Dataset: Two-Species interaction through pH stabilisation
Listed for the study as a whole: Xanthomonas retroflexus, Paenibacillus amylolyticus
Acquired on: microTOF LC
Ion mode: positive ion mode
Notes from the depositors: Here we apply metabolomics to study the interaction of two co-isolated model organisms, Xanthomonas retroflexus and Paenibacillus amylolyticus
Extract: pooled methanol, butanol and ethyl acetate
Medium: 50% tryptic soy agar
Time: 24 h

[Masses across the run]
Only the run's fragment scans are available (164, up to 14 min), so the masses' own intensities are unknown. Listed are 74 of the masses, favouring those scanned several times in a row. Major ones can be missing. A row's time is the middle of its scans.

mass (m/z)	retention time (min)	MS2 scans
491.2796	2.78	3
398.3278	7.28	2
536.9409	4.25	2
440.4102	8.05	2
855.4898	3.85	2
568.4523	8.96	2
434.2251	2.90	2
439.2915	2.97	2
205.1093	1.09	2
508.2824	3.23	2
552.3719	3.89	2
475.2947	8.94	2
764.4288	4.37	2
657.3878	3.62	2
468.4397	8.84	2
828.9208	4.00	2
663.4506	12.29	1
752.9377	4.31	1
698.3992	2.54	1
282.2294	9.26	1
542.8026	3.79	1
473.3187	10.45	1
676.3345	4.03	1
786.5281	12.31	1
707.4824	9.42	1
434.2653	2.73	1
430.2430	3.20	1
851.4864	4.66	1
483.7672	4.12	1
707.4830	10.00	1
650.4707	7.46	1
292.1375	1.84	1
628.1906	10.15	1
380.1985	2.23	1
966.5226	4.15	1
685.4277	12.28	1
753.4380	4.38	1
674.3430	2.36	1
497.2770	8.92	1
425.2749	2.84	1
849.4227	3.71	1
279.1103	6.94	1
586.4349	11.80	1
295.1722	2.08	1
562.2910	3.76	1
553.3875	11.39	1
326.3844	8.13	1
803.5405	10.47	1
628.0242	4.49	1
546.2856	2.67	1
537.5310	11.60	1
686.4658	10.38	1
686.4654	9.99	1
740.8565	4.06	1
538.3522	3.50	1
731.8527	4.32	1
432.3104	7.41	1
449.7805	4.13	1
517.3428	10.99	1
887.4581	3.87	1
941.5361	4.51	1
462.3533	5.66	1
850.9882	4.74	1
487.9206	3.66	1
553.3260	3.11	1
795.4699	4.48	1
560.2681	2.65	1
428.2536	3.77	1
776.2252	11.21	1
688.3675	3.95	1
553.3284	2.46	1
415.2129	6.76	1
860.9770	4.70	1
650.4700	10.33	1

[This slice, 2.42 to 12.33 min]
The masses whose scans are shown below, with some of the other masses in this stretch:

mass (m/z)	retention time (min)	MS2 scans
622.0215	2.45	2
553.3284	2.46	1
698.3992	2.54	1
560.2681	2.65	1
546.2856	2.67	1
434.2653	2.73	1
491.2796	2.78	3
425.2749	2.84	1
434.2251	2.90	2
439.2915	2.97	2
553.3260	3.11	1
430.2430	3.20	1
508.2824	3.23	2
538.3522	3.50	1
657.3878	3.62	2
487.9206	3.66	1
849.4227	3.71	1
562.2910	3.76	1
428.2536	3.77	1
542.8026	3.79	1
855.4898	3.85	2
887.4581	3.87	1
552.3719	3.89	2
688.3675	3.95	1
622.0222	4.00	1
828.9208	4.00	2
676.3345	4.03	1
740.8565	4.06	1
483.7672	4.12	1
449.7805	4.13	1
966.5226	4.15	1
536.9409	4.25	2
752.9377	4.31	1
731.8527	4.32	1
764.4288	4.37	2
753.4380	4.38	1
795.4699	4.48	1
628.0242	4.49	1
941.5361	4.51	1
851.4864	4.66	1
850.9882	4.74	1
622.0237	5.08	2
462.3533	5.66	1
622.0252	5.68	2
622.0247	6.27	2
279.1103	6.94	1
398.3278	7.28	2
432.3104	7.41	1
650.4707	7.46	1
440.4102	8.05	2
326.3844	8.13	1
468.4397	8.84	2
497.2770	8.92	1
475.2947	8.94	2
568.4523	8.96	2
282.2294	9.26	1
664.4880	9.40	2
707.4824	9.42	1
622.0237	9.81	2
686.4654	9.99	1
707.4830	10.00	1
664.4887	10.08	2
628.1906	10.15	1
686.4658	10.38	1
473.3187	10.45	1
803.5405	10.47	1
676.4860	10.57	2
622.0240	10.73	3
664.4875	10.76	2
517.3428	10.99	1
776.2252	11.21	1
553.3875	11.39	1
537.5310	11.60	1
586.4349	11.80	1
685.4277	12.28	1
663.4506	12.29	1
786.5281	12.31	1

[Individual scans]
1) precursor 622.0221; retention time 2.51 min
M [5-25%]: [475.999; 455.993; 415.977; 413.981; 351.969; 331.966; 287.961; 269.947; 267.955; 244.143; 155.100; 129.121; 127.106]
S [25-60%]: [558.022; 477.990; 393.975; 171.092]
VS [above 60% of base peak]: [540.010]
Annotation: Likely inorganic or metal-containing ion. This scan alone may not settle the call.

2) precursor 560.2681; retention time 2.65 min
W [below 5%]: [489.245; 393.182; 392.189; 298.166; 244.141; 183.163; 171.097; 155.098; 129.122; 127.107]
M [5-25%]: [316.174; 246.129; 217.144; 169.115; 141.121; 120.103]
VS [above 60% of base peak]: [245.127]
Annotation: Tentatively CC(N)C(=O)N1CCCC1C(=O)NC(Cc1ccccc1)C(=O)N1CCCC1C(=O)NC(CCC(=O)O)C(=O)O or a related isomer (C27H37N5O8, [M+H]+). This scan alone may not settle the call.
Peak formulas, by exact mass:
- 120.103 C5H14NO2+
- 392.189 C24H26NO4+

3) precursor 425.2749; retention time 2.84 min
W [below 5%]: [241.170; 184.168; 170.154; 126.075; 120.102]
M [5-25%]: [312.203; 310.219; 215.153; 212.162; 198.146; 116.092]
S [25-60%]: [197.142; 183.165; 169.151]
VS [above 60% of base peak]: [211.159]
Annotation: Likely formula C21H36N4O5 ([M+H]+, ion C21H37N4O5+). This scan alone may not settle the call.
Ranked candidates for C21H36N4O5 [M+H]+:
- 12% CC(C)CC(N)C(=O)N1CCCC1C(=O)NC(C(=O)N1CCCC1C(=O)O)C(C)C (in silico)
- 3% CCC(C)C(N)C(=O)N1CCCC1C(=O)NC(C(=O)N1CCCC1C(=O)O)C(C)C (in silico)
- 85% none of these

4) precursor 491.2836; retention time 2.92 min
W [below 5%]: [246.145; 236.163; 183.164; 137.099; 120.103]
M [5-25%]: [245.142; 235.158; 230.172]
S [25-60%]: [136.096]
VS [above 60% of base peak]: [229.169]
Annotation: Tentative composition C25H39N4O6+. This scan alone may not settle the call.
Ranked candidates for C25H38N4O6 [M+H]+:
- 10% tyrosyl-l-valyl-l-prolyl-l-leucine, CC(C)CC(NC(=O)C1CCCN1C(=O)C(NC(=O)C(N)Cc1ccc(O)cc1)C(C)C)C(=O)O
- 3% CCC(C)C(NC(=O)C1CCCN1C(=O)C(NC(=O)C(N)Cc1ccc(O)cc1)C(C)C)C(=O)O (in silico)
- 87% none of these

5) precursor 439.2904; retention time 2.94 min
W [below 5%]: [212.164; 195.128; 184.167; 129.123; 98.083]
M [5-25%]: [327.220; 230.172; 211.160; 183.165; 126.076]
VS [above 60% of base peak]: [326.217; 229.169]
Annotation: Likely formula C22H38N4O5 ([M+H]+, ion C22H39N4O5+). Likely class: Polypeptides. This scan alone may not settle the call.
Ranked candidates for C22H38N4O5 [M+H]+:
- 10% CC(C)CC(N)C(=O)N1CCCC1C(=O)N1CCCC1C(=O)NC(CC(C)C)C(=O)O
- 5% CCC(C)C(N)C(=O)N1CCCC1C(=O)N1CCCC1C(=O)NC(CC(C)C)C(=O)O (in silico)
- 4% CCC(C)C(N)C(=O)N1CCCC1C(=O)N1CCCC1C(=O)NC(C(=O)O)C(C)CC (in silico)
- 3% CCC(C)C(NC(=O)C1CCCN1C(=O)C1CCCN1C(=O)C(N)CC(C)C)C(=O)O (in silico)
- 78% none of these
Peak formulas, by exact mass:
- 326.217 C21H28NO2+

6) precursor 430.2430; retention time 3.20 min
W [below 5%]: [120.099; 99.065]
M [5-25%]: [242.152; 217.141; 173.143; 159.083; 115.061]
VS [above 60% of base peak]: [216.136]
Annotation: The ion is C21H36NO8+. This scan alone may not settle the call.
Peak formulas, by exact mass:
- 159.083 C11H11O+

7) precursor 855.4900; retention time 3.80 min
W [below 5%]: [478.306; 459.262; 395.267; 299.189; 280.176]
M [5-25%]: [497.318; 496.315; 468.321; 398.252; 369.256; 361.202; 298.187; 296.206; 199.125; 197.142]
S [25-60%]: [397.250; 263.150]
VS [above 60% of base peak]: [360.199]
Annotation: Likely formula C43H66N8O10 ([M+H]+, ion C43H67N8O10+).
Ranked candidates for C43H66N8O10 [M+H]+:
- 16% CC(C)C(NC(=O)C(NC(=O)C1CCCN1C(=O)C(N)C(C)O)C(C)C)C(=O)NC(C(=O)N1CCCC1C(=O)N1CCCC1C(=O)NC(Cc1ccccc1)C(=O)O)C(C)C
- 84% none of these
Peak formulas, by exact mass:
- 199.125 C13H15N2+

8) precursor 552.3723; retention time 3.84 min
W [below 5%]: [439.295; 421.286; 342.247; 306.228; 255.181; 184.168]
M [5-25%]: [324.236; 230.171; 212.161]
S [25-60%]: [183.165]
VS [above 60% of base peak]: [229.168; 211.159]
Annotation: Likely formula C28H49N5O6 ([M+H]+, ion C28H50N5O6+). This scan alone may not settle the call.
Ranked candidates for C28H49N5O6 [M+H]+:
- 13% CCC(C)C(N)C(=O)N1CCCC1C(=O)NC(C(=O)N1CCCC1C(=O)NC(C(=O)O)C(C)CC)C(C)CC (in silico)
- 4% CC(C)CC(N)C(=O)N1CCCC1C(=O)NC(CC(C)C)C(=O)N1CCCC1C(=O)NC(CC(C)C)C(=O)O
- 83% none of these
Peak formulas, by exact mass:
- 229.168 C10H21N4O2+
- 342.247 C22H32NO2+

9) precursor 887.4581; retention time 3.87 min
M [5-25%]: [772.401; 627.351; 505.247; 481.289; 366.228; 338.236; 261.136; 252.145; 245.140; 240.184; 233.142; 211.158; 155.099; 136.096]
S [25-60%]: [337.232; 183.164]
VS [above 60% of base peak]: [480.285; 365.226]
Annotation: Tentative composition C46H63N8O10+. This scan alone may not settle the call.
Ranked candidates for C46H62N8O10 [M+H]+:
- 26% CCC(C)C(NC(=O)C1CCCN1C(=O)CNC(=O)C1CCCN1C(=O)C(Cc1ccccc1)NC(=O)C1CCCN1C(=O)C(N)Cc1ccc(O)cc1)C(=O)N1CCCC1C(=O)O
- 74% none of these
Peak formulas, by exact mass:
- 240.184 C11H22N5O+

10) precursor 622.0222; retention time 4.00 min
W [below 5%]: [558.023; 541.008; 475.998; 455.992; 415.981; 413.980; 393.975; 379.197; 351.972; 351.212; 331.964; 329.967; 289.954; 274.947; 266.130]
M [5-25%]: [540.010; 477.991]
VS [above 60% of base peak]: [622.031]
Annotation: Likely inorganic or metal-containing ion. This scan alone may not settle the call.

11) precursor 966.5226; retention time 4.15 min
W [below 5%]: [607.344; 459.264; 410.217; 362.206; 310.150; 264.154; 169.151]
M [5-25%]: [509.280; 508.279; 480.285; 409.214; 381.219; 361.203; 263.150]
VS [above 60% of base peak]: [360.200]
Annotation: Tentative composition C48H72N9O12+. This scan alone may not settle the call.

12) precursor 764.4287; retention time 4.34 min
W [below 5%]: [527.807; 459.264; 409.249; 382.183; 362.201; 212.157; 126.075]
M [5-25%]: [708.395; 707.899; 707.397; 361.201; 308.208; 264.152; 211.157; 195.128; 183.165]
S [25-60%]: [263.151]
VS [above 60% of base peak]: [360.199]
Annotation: Tentative composition C38H59N7NaO8+. This ion alone may not settle the call.
Peak formulas, by exact mass:
- 211.157 C10H19N4O+
- 707.397 C37H56N4NaO8+ (CH3N3 lost)

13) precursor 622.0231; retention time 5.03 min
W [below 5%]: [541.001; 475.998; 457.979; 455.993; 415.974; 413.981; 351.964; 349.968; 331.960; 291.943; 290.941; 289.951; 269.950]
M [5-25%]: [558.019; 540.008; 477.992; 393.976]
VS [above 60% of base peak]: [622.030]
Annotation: Likely inorganic or metal-containing ion. This scan alone may not settle the call.

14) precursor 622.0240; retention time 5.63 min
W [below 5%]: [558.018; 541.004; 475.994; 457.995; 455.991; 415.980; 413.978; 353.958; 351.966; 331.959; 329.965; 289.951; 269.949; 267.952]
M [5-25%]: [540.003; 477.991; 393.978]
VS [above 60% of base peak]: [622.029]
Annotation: Likely inorganic or metal-containing ion. This scan alone may not settle the call.

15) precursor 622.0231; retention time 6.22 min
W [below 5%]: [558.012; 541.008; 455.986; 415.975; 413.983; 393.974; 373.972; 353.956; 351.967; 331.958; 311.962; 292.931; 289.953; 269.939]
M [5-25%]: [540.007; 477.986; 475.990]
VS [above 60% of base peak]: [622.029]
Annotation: Likely inorganic or metal-containing ion. This scan alone may not settle the call.

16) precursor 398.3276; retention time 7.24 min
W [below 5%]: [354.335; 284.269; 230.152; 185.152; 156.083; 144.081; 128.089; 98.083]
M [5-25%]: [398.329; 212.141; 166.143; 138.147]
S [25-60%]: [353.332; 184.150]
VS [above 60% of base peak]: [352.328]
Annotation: Tentative composition C23H44NO4+. This scan alone may not settle the call.

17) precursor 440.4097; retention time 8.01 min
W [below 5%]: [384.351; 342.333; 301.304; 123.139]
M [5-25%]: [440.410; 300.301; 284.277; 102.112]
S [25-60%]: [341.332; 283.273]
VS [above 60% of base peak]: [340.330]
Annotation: The ion is C27H54NO3+. This scan alone may not settle the call. Much of the strong signal is not assigned to this ion.

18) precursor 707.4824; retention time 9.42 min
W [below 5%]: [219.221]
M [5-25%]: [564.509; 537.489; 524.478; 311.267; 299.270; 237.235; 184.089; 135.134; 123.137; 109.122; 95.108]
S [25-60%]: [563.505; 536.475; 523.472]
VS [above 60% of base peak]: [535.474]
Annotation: Likely formula C37H71O10P ([M+H]+, ion C37H72O10P+).
Peak formulas, by exact mass:
- 535.474 C34H63O4+
- 563.505 C36H67O4+

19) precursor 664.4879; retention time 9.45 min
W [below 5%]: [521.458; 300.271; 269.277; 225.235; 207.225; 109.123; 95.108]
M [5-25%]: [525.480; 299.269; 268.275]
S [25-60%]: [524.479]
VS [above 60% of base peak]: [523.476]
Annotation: Tentative composition C35H71NO8P+. This scan alone may not settle the call.
Peak formulas, by exact mass:
- 521.458 C33H61O4+
- 523.476 C33H63O4+

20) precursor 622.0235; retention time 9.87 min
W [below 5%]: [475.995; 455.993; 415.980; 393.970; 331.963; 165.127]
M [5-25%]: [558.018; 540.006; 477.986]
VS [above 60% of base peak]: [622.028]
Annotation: Likely inorganic or metal-containing ion. This scan alone may not settle the call.

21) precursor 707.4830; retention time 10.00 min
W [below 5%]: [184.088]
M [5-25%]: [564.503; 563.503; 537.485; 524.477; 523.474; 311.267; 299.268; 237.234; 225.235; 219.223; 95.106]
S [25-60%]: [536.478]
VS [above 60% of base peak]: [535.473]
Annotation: Likely formula C37H71O10P ([M+H]+, ion C37H72O10P+).
Peak formulas, by exact mass:
- 523.474 C33H63O4+
- 535.473 C34H63O4+

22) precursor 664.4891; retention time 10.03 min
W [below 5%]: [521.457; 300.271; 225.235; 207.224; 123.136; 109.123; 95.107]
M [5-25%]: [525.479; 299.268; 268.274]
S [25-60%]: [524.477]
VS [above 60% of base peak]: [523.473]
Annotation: Tentative composition C35H71NO8P+. Likely class: Glycerophospholipids. This scan alone may not settle the call.
Peak formulas, by exact mass:
- 523.473 C33H63O4+

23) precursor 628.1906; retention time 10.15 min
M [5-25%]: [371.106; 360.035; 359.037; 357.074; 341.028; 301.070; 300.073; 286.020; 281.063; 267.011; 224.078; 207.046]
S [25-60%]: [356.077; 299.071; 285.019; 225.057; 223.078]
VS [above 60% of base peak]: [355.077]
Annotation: Tentative composition C27H34NO16+.
Peak formulas, by exact mass:
- 223.078 C15H11O2+
- 224.078 C7H14NO7+
- 225.057 C14H9O3+
- 299.071 C20H11O3+
- 356.077 C18H14NO7+
- 360.035 C16H10NO9+

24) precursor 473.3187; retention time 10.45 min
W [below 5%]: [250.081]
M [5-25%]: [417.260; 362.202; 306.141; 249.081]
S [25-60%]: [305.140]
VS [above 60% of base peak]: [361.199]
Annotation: The ion is C29H46O3P+. This scan alone may not settle the call. Much of the strong signal is not assigned to this ion.

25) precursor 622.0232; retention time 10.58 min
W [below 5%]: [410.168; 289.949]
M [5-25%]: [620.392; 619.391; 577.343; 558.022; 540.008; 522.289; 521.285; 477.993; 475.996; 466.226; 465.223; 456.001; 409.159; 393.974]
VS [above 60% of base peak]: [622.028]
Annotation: Likely inorganic or metal-containing ion. This scan alone may not settle the call.

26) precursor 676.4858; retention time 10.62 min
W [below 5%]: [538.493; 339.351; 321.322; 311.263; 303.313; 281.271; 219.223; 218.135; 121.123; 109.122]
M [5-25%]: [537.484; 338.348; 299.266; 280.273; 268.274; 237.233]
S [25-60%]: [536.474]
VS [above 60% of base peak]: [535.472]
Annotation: Likely formula C36H70NO8P ([M+H]+, ion C36H71NO8P+). This scan alone may not settle the call.
Peak formulas, by exact mass:
- 535.472 C34H63O4+

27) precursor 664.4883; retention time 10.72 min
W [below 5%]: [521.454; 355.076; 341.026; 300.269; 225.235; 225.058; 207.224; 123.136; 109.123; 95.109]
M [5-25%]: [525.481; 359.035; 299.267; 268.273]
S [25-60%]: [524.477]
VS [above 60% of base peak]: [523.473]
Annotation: Tentative composition C35H71NO8P+. Likely class: Glycerophospholipids. This scan alone may not settle the call.
Peak formulas, by exact mass:
- 523.473 C33H63O4+

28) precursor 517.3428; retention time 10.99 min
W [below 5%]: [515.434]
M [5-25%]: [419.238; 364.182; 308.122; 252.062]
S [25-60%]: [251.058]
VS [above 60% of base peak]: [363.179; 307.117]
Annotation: The ion is C31H50O4P+. This scan alone may not settle the call. Much of the strong signal is not assigned to this ion.

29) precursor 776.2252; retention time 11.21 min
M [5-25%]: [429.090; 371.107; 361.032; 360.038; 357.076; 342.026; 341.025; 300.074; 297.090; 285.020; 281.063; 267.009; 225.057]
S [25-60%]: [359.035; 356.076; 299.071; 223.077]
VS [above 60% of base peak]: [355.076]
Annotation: Likely siloxane background ion. This scan alone may not settle the call.

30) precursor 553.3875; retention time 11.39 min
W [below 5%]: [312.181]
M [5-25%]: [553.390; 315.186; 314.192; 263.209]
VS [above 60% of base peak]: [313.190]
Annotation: Tentative composition C30H58NaO5S+. This scan alone may not settle the call. Much of the strong signal is not assigned to this ion.

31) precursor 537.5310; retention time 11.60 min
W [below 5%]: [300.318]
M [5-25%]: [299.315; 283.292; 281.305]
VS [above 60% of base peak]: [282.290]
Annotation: Tentatively N-[2-(hexadecanoylamino)ethyl]hexadecanamide, CCCCCCCCCCCCCCCC(=O)NCCNC(=O)CCCCCCCCCCCCCCC or a related isomer (C34H68N2O2, [M+H]+). Likely class: Fatty Acyls.

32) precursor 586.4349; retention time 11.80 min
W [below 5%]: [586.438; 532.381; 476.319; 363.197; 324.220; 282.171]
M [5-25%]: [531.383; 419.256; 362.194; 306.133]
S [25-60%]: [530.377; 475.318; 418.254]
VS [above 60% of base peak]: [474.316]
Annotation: Likely formula C36H60NO3P ([M+H]+, ion C36H61NO3P+). Likely class: Benzene and substituted derivatives.
Ranked candidates for C36H60NO3P [M+H]+:
- 11% CCCCN(CCCC)P(=O)(Oc1ccc(C(C)(C)C)cc1C(C)(C)C)Oc1ccc(C(C)(C)C)cc1C(C)(C)C (in silico)
- 3% CC(C)(C)c1cc(C(C)(C)C)c(OP(N)(=O)Oc2c(C(C)(C)C)cc(C(C)(C)C)cc2C(C)(C)C)c(C(C)(C)C)c1 (in silico)
- 86% none of these
Peak formulas, by exact mass:
- 362.194 C20H29NO3P+
- 418.254 C24H37NO3P+
- 474.316 C28H45NO3P+
- 530.377 C32H53NO3P+ (C4H8 lost)
- 586.438 precursor

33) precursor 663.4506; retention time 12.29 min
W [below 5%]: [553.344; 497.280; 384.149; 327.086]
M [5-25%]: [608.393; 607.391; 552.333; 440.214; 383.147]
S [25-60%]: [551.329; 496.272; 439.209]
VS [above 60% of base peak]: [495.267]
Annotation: Likely Tris(2,4-di-tert-butylphenyl)phosphate, CC(C)(C)c1ccc(OP(=O)(Oc2ccc(C(C)(C)C)cc2C(C)(C)C)Oc2ccc(C(C)(C)C)cc2C(C)(C)C)c(C(C)(C)C)c1 (C42H63O4P, [M+H]+). Likely class: Organic phosphoric acids and derivatives.
Ranked candidates for C42H63O4P [M+H]+:
- 83% Tris(2,4-di-tert-butylphenyl)phosphate, CC(C)(C)c1ccc(OP(=O)(Oc2ccc(C(C)(C)C)cc2C(C)(C)C)Oc2ccc(C(C)(C)C)cc2C(C)(C)C)c(C(C)(C)C)c1
- 17% none of these
Peak formulas, by exact mass:
- 383.147 C22H24O4P+
- 439.209 C26H32O4P+
- 495.267 C30H40O4P+
- 497.280 C30H42O4P+
- 551.329 C34H48O4P+
- 607.391 C38H56O4P+ (C4H8 lost)

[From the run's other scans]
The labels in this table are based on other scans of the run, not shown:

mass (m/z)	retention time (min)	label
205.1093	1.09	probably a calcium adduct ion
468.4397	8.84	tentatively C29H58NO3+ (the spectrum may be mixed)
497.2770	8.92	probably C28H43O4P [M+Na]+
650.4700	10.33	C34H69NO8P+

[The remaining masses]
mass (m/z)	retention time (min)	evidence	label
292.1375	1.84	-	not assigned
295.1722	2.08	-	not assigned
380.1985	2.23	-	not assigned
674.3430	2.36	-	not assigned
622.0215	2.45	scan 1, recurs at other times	probably an inorganic or metal-containing ion (perhaps background, or a peak's tail)
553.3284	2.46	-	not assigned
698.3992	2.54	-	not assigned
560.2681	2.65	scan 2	tentatively CC(N)C(=O)N1CCCC1C(=O)NC(Cc1ccccc1)C(=O)N1CCCC1C(=O)NC(CCC(=O)O)C(=O)O or an isomer, C27H37N5O8 [M+H]+
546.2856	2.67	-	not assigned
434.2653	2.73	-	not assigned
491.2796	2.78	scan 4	tentatively C25H39N4O6+
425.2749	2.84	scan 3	probably C21H36N4O5 [M+H]+
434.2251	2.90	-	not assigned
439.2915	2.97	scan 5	probably C22H38N4O5 [M+H]+
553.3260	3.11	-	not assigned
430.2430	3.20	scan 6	probably C21H36NO8+
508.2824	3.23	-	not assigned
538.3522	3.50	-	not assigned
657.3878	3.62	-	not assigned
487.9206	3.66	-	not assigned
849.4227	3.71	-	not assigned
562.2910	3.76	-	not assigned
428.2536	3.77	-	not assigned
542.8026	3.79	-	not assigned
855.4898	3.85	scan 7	probably C43H66N8O10 [M+H]+
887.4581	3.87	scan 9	tentatively C46H63N8O10+
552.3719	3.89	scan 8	probably C28H49N5O6 [M+H]+
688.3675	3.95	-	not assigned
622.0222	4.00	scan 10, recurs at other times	probably an inorganic or metal-containing ion (perhaps background, or a peak's tail)
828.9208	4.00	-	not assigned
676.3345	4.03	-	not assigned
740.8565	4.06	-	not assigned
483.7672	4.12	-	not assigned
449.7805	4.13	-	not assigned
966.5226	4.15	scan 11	tentatively C48H72N9O12+
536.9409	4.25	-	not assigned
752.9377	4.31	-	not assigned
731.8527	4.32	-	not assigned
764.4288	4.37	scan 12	tentatively C38H59N7NaO8+
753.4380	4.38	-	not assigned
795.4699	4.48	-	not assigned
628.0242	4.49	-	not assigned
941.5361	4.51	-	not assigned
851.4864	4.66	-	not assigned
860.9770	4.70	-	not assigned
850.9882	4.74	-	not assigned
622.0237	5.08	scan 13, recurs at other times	probably an inorganic or metal-containing ion (perhaps background, or a peak's tail)
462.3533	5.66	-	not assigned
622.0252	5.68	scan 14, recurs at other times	probably an inorganic or metal-containing ion (perhaps background, or a peak's tail)
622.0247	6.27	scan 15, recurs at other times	probably an inorganic or metal-containing ion (perhaps background, or a peak's tail)
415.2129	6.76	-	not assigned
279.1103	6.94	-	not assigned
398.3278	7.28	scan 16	tentatively C23H44NO4+
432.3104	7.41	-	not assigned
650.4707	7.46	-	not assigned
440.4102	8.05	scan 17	probably C27H54NO3+ (the spectrum may be mixed)
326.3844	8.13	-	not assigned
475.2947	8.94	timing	probably [M+H]+ of the molecule that gives 497.2770 (C28H43O4P)
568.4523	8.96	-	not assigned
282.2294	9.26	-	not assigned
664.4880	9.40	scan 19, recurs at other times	tentatively C35H71NO8P+ (perhaps background, or a peak's tail)
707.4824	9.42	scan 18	probably C37H71O10P [M+H]+
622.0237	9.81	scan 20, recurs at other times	probably an inorganic or metal-containing ion (perhaps background, or a peak's tail)
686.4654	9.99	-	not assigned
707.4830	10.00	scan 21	probably C37H71O10P [M+H]+
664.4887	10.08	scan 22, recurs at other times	tentatively C35H71NO8P+ (perhaps background, or a peak's tail)
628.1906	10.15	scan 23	tentatively C27H34NO16+
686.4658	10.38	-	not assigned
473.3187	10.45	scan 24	probably C29H46O3P+ (the spectrum may be mixed)
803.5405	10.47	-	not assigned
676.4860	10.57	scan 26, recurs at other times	probably C36H70NO8P [M+H]+ (perhaps background, or a peak's tail)
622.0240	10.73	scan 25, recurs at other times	probably an inorganic or metal-containing ion (perhaps background, or a peak's tail)
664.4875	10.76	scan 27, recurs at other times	tentatively C35H71NO8P+ (perhaps background, or a peak's tail)
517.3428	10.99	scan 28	probably C31H50O4P+ (the spectrum may be mixed)
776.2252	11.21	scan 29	probably a siloxane background ion
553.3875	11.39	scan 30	tentatively C30H58NaO5S+ (the spectrum may be mixed)
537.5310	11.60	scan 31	tentatively N-[2-(hexadecanoylamino)ethyl]hexadecanamide or an isomer, C34H68N2O2 [M+H]+, usually a lab contaminant
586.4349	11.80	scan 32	probably C36H60NO3P [M+H]+
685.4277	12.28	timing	probably [M+Na]+ of the molecule that gives 663.4506 (likely Tris(2,4-di-tert-butylphenyl)phosphate), usually a lab contaminant
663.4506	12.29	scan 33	likely Tris(2,4-di-tert-butylphenyl)phosphate, C42H63O4P [M+H]+, usually a lab contaminant
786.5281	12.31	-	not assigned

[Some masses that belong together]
- At 8.92 min, 2 masses probably come from one molecule, C28H43O4P: 497.2770 [M+Na]+ and 475.2947 [M+H]+.
- At 12.29 min, 2 masses probably come from one molecule, likely Tris(2,4-di-tert-butylphenyl)phosphate (C42H63O4P), usually a lab contaminant: 663.4506 [M+H]+ and 685.4277 [M+Na]+.